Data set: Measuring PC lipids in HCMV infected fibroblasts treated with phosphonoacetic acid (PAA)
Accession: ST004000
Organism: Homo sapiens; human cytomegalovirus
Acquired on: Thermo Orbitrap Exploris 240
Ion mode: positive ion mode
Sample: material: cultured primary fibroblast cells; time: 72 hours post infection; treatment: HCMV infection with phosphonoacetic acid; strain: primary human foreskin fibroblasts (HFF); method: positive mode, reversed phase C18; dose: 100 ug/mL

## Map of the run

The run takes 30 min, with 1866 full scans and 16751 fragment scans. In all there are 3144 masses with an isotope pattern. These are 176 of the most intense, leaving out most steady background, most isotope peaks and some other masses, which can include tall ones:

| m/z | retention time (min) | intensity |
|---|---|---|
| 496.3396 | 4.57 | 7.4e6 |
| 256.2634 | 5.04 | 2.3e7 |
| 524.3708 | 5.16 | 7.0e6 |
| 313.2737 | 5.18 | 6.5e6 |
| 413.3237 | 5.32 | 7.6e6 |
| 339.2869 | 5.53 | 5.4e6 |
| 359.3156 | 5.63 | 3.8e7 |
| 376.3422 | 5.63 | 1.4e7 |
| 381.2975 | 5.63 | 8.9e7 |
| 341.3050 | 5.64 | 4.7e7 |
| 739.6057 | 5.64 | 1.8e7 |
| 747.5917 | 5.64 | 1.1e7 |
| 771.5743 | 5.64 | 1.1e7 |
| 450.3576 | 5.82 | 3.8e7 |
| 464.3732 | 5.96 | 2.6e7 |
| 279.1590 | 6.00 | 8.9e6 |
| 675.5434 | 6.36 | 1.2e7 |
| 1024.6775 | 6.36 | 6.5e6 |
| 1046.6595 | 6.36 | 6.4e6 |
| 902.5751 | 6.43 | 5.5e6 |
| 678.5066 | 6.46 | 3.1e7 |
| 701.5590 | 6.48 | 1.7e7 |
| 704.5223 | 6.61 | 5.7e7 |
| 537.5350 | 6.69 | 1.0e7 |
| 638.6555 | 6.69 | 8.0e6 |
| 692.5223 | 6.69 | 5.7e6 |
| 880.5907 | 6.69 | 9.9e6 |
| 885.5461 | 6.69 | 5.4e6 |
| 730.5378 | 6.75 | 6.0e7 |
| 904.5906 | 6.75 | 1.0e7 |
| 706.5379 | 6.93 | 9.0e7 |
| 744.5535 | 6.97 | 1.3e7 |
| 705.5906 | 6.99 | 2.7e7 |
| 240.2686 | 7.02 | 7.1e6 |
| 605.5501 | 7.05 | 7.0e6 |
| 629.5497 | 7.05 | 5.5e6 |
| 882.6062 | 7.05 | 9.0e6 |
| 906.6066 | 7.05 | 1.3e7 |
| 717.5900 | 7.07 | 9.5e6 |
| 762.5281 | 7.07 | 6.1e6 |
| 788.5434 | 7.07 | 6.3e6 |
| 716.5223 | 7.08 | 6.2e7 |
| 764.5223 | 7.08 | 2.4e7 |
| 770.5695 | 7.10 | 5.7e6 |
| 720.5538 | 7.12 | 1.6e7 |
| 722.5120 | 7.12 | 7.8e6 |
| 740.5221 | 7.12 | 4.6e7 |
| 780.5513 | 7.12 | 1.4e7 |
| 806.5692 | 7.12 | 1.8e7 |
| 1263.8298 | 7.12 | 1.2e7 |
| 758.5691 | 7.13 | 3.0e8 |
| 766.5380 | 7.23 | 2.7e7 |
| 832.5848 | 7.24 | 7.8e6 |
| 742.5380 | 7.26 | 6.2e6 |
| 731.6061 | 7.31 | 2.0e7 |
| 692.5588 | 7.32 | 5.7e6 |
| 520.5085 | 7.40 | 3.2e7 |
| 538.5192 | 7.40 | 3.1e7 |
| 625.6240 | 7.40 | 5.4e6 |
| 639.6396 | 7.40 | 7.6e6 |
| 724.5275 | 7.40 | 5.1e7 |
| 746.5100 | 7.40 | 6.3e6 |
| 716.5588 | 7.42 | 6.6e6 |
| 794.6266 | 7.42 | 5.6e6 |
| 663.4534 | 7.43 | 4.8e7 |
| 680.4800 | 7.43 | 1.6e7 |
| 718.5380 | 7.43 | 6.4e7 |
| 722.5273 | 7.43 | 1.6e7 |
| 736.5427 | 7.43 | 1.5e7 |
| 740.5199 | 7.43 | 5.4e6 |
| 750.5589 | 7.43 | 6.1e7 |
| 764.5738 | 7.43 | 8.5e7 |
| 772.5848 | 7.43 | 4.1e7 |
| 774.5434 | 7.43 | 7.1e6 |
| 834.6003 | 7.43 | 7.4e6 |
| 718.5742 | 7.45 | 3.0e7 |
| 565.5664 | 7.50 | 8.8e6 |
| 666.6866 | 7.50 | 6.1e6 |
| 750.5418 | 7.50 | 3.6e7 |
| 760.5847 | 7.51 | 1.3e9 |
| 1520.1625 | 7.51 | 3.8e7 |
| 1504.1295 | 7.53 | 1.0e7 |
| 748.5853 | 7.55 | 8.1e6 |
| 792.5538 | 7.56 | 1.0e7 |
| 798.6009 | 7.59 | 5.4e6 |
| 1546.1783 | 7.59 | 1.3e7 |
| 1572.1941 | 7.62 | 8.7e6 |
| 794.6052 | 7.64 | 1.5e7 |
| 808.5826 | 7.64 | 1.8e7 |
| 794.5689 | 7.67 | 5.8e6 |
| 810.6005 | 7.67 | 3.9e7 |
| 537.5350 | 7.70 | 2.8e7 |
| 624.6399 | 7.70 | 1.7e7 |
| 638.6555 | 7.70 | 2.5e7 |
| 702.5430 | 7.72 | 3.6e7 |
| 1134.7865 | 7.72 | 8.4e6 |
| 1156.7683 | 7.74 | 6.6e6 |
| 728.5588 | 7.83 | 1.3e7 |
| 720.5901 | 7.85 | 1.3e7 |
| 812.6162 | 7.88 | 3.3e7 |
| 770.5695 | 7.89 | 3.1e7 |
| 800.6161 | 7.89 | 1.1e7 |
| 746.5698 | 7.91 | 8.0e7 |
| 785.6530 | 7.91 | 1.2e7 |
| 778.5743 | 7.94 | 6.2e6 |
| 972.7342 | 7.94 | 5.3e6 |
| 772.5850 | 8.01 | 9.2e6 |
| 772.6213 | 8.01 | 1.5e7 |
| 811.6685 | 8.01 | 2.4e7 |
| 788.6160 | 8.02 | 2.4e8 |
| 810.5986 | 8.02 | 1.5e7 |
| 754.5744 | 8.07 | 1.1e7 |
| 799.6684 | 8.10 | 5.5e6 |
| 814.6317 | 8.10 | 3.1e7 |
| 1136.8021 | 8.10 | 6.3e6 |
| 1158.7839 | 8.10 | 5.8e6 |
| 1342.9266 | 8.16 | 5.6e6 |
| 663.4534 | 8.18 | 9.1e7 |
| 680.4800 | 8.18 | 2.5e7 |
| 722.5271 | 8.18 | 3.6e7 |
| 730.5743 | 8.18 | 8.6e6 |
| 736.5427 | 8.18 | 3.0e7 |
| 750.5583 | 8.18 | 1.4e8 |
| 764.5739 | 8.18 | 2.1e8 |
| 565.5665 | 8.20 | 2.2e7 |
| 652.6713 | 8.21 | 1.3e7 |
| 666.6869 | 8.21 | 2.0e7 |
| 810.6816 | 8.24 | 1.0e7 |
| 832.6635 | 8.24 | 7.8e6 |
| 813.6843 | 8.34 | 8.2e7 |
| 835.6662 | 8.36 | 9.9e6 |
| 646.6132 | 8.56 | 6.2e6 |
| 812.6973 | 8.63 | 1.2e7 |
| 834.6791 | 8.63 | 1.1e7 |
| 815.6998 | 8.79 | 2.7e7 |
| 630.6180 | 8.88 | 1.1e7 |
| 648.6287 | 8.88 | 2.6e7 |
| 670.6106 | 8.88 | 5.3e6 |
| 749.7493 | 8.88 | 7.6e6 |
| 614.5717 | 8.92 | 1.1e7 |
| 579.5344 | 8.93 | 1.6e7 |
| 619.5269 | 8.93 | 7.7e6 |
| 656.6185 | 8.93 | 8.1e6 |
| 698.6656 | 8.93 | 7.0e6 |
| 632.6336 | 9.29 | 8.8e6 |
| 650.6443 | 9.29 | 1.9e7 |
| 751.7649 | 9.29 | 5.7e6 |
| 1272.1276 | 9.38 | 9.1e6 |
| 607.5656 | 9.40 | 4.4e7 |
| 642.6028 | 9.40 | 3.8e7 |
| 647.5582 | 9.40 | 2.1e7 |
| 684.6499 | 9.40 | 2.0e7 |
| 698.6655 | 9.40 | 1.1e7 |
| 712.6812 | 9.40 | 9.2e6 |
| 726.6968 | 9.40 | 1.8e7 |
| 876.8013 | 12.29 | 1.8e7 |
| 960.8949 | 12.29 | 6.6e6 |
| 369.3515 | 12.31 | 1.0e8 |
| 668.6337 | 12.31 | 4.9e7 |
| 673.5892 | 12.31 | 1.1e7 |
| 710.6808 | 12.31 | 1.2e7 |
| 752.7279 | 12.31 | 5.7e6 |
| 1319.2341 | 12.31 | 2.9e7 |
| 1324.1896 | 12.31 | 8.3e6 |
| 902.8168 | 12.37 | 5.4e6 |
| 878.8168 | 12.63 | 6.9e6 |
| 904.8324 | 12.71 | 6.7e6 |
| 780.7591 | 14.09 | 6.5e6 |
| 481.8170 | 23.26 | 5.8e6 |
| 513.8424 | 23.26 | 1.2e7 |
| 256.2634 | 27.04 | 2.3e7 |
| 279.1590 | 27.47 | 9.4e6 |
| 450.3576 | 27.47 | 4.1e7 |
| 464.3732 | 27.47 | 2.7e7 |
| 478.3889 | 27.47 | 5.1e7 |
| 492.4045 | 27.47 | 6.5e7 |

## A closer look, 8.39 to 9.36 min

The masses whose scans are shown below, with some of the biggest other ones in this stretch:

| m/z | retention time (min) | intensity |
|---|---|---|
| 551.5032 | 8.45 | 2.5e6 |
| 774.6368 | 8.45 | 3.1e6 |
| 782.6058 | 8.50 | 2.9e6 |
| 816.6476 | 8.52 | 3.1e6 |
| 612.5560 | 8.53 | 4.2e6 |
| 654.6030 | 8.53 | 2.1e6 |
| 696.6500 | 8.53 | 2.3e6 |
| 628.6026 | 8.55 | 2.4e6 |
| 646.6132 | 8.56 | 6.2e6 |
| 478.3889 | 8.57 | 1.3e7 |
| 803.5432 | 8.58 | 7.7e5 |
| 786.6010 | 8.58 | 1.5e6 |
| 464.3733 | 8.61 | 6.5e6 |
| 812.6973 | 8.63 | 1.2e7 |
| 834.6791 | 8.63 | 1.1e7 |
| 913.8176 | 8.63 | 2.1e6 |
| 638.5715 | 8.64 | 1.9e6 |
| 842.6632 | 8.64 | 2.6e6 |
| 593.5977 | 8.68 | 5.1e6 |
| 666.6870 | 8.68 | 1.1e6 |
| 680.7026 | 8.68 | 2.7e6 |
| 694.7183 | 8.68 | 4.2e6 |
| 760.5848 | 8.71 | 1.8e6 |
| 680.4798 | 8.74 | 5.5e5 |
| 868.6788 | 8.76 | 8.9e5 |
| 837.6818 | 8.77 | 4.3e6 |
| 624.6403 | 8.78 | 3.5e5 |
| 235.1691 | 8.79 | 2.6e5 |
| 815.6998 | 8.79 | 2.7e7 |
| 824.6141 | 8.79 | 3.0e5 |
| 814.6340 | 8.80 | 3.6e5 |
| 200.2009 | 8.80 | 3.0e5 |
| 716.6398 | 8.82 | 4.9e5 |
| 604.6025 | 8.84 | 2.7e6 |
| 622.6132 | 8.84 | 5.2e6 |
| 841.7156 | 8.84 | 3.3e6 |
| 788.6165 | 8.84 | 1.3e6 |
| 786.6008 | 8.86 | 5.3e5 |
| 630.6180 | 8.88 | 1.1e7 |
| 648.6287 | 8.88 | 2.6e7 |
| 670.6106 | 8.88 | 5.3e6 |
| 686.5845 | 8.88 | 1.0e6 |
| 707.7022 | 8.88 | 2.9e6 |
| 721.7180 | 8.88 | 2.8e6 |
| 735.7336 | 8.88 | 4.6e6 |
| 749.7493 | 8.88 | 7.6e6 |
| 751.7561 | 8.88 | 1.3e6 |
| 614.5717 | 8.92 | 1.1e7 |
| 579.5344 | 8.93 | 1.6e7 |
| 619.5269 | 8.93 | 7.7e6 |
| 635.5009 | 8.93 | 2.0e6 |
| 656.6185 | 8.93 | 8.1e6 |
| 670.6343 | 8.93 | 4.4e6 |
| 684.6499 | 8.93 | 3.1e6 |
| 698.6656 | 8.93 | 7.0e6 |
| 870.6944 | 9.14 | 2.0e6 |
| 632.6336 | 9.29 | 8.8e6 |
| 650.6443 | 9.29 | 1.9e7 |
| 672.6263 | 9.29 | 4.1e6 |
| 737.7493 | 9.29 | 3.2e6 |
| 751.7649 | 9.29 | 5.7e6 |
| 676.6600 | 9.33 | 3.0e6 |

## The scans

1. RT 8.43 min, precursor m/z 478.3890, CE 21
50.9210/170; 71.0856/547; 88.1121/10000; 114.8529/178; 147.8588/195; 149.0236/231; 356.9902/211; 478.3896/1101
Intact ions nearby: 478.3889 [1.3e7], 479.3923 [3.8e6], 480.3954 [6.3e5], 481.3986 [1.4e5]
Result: Tentative composition C29H52NO4+.
Fragment ions: 71.0856 C5H11+; 88.1121 C5H14N+; 478.3896 C29H52NO4+ precursor

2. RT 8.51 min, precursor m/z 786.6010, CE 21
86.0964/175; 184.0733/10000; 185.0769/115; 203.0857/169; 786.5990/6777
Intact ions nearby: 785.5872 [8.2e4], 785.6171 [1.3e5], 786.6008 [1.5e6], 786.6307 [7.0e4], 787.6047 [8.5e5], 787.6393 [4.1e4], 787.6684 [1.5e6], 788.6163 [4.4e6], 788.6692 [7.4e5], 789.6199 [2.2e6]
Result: Ion formula C44H85NO8P+; adduct and structure open. Likely class: Glycerophospholipids.
Fragment ions: 184.0733 C5H15NO4P+; 786.5990 C44H85NO8P+ precursor

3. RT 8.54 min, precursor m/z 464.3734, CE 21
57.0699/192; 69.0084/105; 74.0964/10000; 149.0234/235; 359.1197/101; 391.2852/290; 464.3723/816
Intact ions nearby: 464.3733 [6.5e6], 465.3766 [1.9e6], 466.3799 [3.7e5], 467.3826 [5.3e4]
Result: Tentative composition C28H50NO4+.
Fragment ions: 74.0964 C4H12N+; 464.3723 C28H50NO4+ precursor

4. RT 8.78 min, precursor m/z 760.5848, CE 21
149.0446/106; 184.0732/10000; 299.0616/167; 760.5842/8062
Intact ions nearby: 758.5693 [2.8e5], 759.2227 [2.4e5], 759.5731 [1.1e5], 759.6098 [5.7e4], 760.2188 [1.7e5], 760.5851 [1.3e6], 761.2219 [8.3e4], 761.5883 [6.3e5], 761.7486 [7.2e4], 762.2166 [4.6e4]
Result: Ion C42H83NO8P+, likely [M+H]+ of C42H82NO8P; structure open. Likely class: Glycerophospholipids.
Fragment ions: 184.0732 C5H15NO4P+; 760.5842 C42H83NO8P+ precursor

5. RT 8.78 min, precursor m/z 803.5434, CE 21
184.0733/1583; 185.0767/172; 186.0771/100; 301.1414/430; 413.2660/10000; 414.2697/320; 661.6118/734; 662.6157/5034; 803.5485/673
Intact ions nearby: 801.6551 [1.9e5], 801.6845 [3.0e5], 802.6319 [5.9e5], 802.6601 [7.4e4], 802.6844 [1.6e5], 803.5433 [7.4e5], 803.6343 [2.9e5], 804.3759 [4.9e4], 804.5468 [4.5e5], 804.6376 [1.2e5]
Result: Ion formula C48H76NaO8+; adduct and structure open. Likely class: Benzene and substituted derivatives.
Fragment ions: 301.1414 C16H22NaO4+; 413.2660 C24H38NaO4+; 803.5485 C48H76NaO8+ precursor

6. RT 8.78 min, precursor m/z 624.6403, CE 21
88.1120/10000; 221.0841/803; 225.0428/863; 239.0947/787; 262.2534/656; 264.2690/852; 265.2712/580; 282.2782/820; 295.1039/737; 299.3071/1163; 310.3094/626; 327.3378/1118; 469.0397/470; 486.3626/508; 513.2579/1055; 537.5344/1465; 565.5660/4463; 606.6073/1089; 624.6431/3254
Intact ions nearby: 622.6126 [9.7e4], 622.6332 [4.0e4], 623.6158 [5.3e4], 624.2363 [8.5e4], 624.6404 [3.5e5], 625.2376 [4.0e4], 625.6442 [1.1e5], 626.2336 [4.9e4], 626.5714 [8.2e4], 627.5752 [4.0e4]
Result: Precursor loses C3H9N to 565.5660. Tentative formulas, best first: C39H82N3O2+, score 0.40. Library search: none.

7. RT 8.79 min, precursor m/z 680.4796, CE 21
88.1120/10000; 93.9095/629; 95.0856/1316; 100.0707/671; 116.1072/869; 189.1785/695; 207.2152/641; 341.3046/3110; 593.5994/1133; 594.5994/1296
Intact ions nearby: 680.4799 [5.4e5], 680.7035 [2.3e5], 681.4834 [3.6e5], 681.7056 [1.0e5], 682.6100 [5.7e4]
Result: Ion formula C42H67NO4P+; adduct and structure open. This ion alone may not settle the call.
Fragment ions: 95.0856 C7H11+

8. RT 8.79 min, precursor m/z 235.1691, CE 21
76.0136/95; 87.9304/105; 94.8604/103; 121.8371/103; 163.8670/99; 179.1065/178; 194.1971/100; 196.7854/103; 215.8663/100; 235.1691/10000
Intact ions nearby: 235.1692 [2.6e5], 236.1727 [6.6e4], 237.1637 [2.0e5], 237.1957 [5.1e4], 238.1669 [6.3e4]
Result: Ion C15H23O2+, likely [M+H]+ of C15H22O2; structure open.

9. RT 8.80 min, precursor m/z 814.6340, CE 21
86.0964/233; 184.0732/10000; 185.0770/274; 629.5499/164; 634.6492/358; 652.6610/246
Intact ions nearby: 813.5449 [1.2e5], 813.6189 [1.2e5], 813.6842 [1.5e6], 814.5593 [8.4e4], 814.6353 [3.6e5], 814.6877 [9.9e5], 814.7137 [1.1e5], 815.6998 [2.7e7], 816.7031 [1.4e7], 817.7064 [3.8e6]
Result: Ion C46H89NO8P+, likely [M+H]+ of C46H88NO8P; structure open.
Fragment ions: 184.0732 C5H15NO4P+

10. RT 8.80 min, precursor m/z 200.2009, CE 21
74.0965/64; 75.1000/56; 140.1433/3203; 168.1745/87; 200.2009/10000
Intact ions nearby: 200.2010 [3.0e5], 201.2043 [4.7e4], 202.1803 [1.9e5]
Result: Ion C12H26NO+, likely [M+H]+ of C12H25NO; structure open.
Fragment ions: 140.1433 C9H18N+ loss of C3H8O; 200.2009 C12H26NO+ precursor

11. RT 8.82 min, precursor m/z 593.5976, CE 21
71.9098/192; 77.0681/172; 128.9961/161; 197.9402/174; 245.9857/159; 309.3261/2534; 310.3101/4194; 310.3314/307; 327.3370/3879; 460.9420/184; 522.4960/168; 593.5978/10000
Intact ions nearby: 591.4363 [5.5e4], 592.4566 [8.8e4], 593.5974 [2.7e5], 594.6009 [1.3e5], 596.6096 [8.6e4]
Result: Ion formula C38H77N2O2+; adduct and structure open. Likely class: Fatty Acyls.
Fragment ions: 309.3261 C20H41N2+; 310.3101 C20H40NO+; 327.3370 C20H43N2O+; 593.5978 C38H77N2O2+ precursor

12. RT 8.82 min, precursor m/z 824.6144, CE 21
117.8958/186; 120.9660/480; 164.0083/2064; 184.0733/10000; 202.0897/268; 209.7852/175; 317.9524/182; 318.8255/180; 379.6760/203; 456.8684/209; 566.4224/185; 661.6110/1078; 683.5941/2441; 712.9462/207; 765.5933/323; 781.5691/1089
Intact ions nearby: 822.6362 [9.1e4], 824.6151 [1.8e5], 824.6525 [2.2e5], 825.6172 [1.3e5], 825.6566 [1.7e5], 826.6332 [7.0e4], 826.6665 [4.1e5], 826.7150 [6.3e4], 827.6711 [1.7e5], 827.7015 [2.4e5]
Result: Tentative composition C45H88NNaO8P+. Likely class: Glycerophospholipids. The spectrum may be mixed.
Fragment ions: 164.0083 C2H8NNaO4P+; 683.5941 C43H80NaO4+ loss of C2H8NO4P

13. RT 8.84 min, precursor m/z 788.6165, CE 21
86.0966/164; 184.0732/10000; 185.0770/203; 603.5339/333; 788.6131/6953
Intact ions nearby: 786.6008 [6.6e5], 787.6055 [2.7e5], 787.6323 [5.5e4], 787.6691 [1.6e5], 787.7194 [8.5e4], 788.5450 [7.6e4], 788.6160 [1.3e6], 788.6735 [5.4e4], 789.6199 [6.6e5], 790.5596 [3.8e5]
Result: Lipid PC 36:1 (C44H86NO8P, [M+H]+); chains and positions are not fixed.
Fragment ions: 184.0732 C5H15NO4P+; 788.6131 C44H87NO8P+ precursor

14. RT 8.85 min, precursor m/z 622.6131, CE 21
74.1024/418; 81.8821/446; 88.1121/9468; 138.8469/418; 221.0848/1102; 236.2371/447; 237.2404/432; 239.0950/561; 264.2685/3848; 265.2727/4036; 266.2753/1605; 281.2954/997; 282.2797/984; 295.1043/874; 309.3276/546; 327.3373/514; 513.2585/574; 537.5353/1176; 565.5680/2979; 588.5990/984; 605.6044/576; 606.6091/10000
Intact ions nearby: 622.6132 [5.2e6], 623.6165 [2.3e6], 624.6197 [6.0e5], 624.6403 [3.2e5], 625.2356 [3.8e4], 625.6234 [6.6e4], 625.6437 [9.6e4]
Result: Lipid: Cer 18:1;O2/22:0 (C40H79NO3, [M+H]+).
Fragment ions: 88.1121 C5H14N+; 236.2371 C16H30N+; 264.2685 C18H34N+; 282.2797 C18H36NO+

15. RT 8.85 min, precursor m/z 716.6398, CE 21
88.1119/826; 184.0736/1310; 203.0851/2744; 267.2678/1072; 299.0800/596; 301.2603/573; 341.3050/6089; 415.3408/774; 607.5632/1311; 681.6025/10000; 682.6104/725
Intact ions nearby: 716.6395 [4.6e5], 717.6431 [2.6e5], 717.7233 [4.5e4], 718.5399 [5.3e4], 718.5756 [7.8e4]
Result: Ion C42H86NO7+, likely [M+NH4]+ of C42H82O7; structure open. Likely class: Glycerolipids.
Fragment ions: 267.2678 C18H35O+; 341.3050 C21H41O3+; 415.3408 C24H47O5+; 681.6025 C42H81O6+ loss of H2O + NH3
Chance of each structure for C42H82O7 [M+NH4]+: CCCCCCCCCCCCCCCCCC(=O)OCC(O)COCC(O)COC(=O)CCCCCCCCCCCCCCCCC: 0.12; CCCCCCCCCCCCCCCCCC(=O)OCC(COCC(O)CO)OC(=O)CCCCCCCCCCCCCCCCC: 0.07; CCCCCCCCCCCCCCCCCC(=O)OC(CO)COCC(CO)OC(=O)CCCCCCCCCCCCCCCCC: 0.06; CCCCCCCCCCCCCCCCCC(=O)OCC(O)COCC(CO)OC(=O)CCCCCCCCCCCCCCCCC: 0.04; CCCCCCCCCCCCCCCCCC(=O)OCC(COC(=O)CCCCCCCCCCCCCCCCC)OCC(O)CO (in silico): 0.03; something else: 0.68

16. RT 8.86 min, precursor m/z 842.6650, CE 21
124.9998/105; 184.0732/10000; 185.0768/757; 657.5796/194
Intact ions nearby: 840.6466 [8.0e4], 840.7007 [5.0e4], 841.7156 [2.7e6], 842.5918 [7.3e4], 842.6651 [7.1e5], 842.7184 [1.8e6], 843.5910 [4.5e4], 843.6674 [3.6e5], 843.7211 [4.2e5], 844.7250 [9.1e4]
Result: Ion C48H93NO8P+, likely [M+H]+ of C48H92NO8P; structure open. Likely class: Glycerophospholipids.
Fragment ions: 184.0732 C5H15NO4P+

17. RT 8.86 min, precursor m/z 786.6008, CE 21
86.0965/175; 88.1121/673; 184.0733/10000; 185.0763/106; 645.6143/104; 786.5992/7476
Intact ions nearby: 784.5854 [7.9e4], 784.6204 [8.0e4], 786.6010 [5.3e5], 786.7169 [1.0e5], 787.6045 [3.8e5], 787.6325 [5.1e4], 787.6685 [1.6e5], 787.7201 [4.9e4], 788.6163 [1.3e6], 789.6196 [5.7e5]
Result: Lipid: PC 36:2 (C44H84NO8P, [M+H]+).
Fragment ions: 88.1121 C5H14N+; 184.0733 C5H15NO4P+; 786.5992 C44H85NO8P+ precursor

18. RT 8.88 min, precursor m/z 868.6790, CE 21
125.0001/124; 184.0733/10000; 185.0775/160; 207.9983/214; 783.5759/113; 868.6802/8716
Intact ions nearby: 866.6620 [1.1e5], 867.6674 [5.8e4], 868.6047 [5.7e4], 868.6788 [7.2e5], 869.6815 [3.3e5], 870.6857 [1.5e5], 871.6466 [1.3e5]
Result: Lipid: PC 42:3 (C50H94NO8P, [M+H]+). Sum composition; the individual chains are not resolved.
Fragment ions: 184.0733 C5H15NO4P+; 868.6802 C50H95NO8P+ precursor

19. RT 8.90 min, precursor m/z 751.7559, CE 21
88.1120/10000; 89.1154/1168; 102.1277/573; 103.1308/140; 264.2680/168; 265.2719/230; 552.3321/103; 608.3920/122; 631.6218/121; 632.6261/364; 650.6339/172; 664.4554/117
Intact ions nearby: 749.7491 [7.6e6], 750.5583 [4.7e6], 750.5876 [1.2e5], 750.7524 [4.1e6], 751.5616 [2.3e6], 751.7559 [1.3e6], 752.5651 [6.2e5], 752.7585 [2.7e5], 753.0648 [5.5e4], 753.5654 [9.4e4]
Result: No confident formula. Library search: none. The spectrum may be mixed.

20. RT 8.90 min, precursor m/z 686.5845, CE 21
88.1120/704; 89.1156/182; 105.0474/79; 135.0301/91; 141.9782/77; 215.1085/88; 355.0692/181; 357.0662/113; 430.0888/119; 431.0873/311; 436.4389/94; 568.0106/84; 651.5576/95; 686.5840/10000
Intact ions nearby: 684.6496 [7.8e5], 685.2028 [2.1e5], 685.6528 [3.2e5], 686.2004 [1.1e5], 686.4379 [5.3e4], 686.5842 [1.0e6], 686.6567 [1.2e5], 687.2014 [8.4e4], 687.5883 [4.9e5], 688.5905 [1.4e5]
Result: Ion formula C42H81KNO3+; adduct and structure open. This ion alone may not settle the call.

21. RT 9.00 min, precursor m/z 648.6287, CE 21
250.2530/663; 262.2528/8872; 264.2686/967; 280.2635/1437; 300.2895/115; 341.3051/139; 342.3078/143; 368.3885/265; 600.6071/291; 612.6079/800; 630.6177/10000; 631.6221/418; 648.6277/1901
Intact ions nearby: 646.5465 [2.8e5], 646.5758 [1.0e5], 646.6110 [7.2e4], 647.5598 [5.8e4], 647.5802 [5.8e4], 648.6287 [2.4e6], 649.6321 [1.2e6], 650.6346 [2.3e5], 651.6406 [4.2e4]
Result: Appears at about the same time as scan 20, and the two masses fit one molecule, C42H81NO3, as [M+K]+ there and [M+H]+ here. So this ion is probably C42H82NO3+.
Fragment ions: 250.2530 C17H32N+; 262.2528 C18H32N+; 264.2686 C18H34N+; 280.2635 C18H34NO+; 612.6079 C42H78NO+ loss of 2 H2O; 630.6177 C42H80NO2+ loss of H2O; 648.6277 C42H82NO3+ precursor

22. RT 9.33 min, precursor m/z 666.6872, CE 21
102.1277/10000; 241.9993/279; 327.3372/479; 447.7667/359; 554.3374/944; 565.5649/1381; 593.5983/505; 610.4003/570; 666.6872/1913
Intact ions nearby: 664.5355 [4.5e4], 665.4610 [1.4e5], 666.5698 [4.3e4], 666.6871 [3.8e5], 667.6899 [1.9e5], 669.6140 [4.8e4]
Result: Tentative formulas, best first: C42H88N3O2+, score 0.54. Under C42H88N3O2+: fragments: 593.5983 C38H77N2O2+, 565.5649 C36H73N2O2+, 327.3372 C20H43N2O+, 102.1277 C6H16N+. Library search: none.

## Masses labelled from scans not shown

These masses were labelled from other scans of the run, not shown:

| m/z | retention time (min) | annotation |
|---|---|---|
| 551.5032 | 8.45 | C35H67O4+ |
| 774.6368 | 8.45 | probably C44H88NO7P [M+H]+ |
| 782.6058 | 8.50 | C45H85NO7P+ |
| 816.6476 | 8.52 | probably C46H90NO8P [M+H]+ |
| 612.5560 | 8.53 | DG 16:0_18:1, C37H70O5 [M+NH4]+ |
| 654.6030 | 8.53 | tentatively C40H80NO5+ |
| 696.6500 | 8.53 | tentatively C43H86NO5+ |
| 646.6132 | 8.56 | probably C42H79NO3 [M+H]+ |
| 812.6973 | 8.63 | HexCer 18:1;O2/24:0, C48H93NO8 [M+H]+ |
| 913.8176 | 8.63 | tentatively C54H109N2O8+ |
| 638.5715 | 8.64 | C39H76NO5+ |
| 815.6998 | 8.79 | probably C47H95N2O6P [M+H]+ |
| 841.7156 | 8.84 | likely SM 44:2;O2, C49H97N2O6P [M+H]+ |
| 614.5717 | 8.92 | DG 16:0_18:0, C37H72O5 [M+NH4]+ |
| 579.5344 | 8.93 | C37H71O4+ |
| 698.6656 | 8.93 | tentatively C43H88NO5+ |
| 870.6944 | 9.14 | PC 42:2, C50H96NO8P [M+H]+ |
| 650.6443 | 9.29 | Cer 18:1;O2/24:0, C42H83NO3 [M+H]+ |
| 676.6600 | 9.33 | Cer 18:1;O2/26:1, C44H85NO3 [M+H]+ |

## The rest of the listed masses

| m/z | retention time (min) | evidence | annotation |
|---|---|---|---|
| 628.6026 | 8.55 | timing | probably [M+H-H2O]+ of the molecule that gives 646.6132 (C42H79NO3) |
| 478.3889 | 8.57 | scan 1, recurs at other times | tentatively C29H52NO4+ (perhaps background, or a peak's tail) |
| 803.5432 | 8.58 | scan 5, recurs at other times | C48H76NaO8+ (perhaps background, or a peak's tail) |
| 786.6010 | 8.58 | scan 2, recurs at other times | C44H85NO8P+ (perhaps background, or a peak's tail) |
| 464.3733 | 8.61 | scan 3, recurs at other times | tentatively C28H50NO4+ (perhaps background, or a peak's tail) |
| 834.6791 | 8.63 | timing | probably [M+Na]+ of the molecule that gives 812.6973 (HexCer 18:1;O2/24:0) |
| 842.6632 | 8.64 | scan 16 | probably C48H92NO8P [M+H]+ |
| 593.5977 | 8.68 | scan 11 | C38H77N2O2+ |
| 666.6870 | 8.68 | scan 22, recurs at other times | no label (perhaps background, or a peak's tail) |
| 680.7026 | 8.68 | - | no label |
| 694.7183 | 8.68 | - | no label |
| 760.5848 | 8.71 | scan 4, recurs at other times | probably C42H82NO8P [M+H]+ (perhaps background, or a peak's tail) |
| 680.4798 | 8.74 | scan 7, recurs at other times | probably C42H67NO4P+ (perhaps background, or a peak's tail) |
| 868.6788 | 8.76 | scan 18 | PC 42:3, C50H94NO8P [M+H]+ |
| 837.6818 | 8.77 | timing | probably [M+Na]+ of the molecule that gives 815.6998 (C47H95N2O6P) |
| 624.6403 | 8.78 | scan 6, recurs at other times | no label (perhaps background, or a peak's tail) |
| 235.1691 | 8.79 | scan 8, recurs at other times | probably C15H22O2 [M+H]+ (perhaps background, or a peak's tail) |
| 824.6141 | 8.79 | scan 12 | tentatively C45H88NNaO8P+ (the spectrum may be mixed) |
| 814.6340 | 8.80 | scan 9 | probably C46H88NO8P [M+H]+ |
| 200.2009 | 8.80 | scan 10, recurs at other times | probably C12H25NO [M+H]+ (perhaps background, or a peak's tail) |
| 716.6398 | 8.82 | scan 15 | probably C42H82O7 [M+NH4]+ |
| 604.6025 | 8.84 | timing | probably [M+H-H2O]+ of the molecule that gives 622.6132 (Cer 18:1;O2/22:0) |
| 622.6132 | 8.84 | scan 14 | Cer 18:1;O2/22:0, C40H79NO3 [M+H]+ |
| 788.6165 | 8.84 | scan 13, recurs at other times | PC 36:1, C44H86NO8P [M+H]+ (perhaps background, or a peak's tail) |
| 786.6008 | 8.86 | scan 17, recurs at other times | PC 36:2, C44H84NO8P [M+H]+ (perhaps background, or a peak's tail) |
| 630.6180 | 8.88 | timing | probably [M+H-H2O]+ of the molecule that gives 648.6287 (C42H81NO3) |
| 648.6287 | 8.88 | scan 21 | probably C42H81NO3 [M+H]+ |
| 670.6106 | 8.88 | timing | probably [M+Na]+ of the molecule that gives 648.6287 (C42H81NO3) |
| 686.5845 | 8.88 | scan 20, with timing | probably [M+K]+ of the molecule that gives 648.6287 (C42H81NO3) |
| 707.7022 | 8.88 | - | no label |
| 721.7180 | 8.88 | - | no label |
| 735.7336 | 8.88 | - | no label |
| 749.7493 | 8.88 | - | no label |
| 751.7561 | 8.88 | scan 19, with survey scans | probably an isotope peak of 749.7493 |
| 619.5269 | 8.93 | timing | probably [M+Na]+ of the molecule that gives 614.5717 (DG 16:0_18:0) |
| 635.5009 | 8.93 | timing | probably [M+K]+ of the molecule that gives 614.5717 (DG 16:0_18:0) |
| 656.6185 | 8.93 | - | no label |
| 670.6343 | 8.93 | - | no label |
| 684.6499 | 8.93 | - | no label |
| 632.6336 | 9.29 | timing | probably [M+H-H2O]+ of the molecule that gives 650.6443 (Cer 18:1;O2/24:0) |
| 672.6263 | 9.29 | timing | probably [M+Na]+ of the molecule that gives 650.6443 (Cer 18:1;O2/24:0) |
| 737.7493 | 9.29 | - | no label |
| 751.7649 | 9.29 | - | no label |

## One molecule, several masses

- At 8.56 min, 2 masses probably come from one molecule, C42H79NO3: 646.6132 [M+H]+ and 628.6026 [M+H-H2O]+.
- At 8.63 min, 2 masses probably come from one molecule, HexCer 18:1;O2/24:0 (C48H93NO8): 812.6973 [M+H]+ and 834.6791 [M+Na]+.
- At 8.79 min, 2 masses probably come from one molecule, C47H95N2O6P: 815.6998 [M+H]+ and 837.6818 [M+Na]+.
- At 8.84 min, 2 masses probably come from one molecule, Cer 18:1;O2/22:0 (C40H79NO3): 622.6132 [M+H]+ and 604.6025 [M+H-H2O]+.
- At 8.88 min, 4 masses probably come from one molecule, C42H81NO3: 648.6287 [M+H]+, 670.6106 [M+Na]+, 686.5845 [M+K]+ and 630.6180 [M+H-H2O]+.
- At 8.92 min, 3 masses probably come from one molecule, DG 16:0_18:0 (C37H72O5): 614.5717 [M+NH4]+, 619.5269 [M+Na]+ and 635.5009 [M+K]+.
- At 9.29 min, 3 masses probably come from one molecule, Cer 18:1;O2/24:0 (C42H83NO3): 650.6443 [M+H]+, 672.6263 [M+Na]+ and 632.6336 [M+H-H2O]+.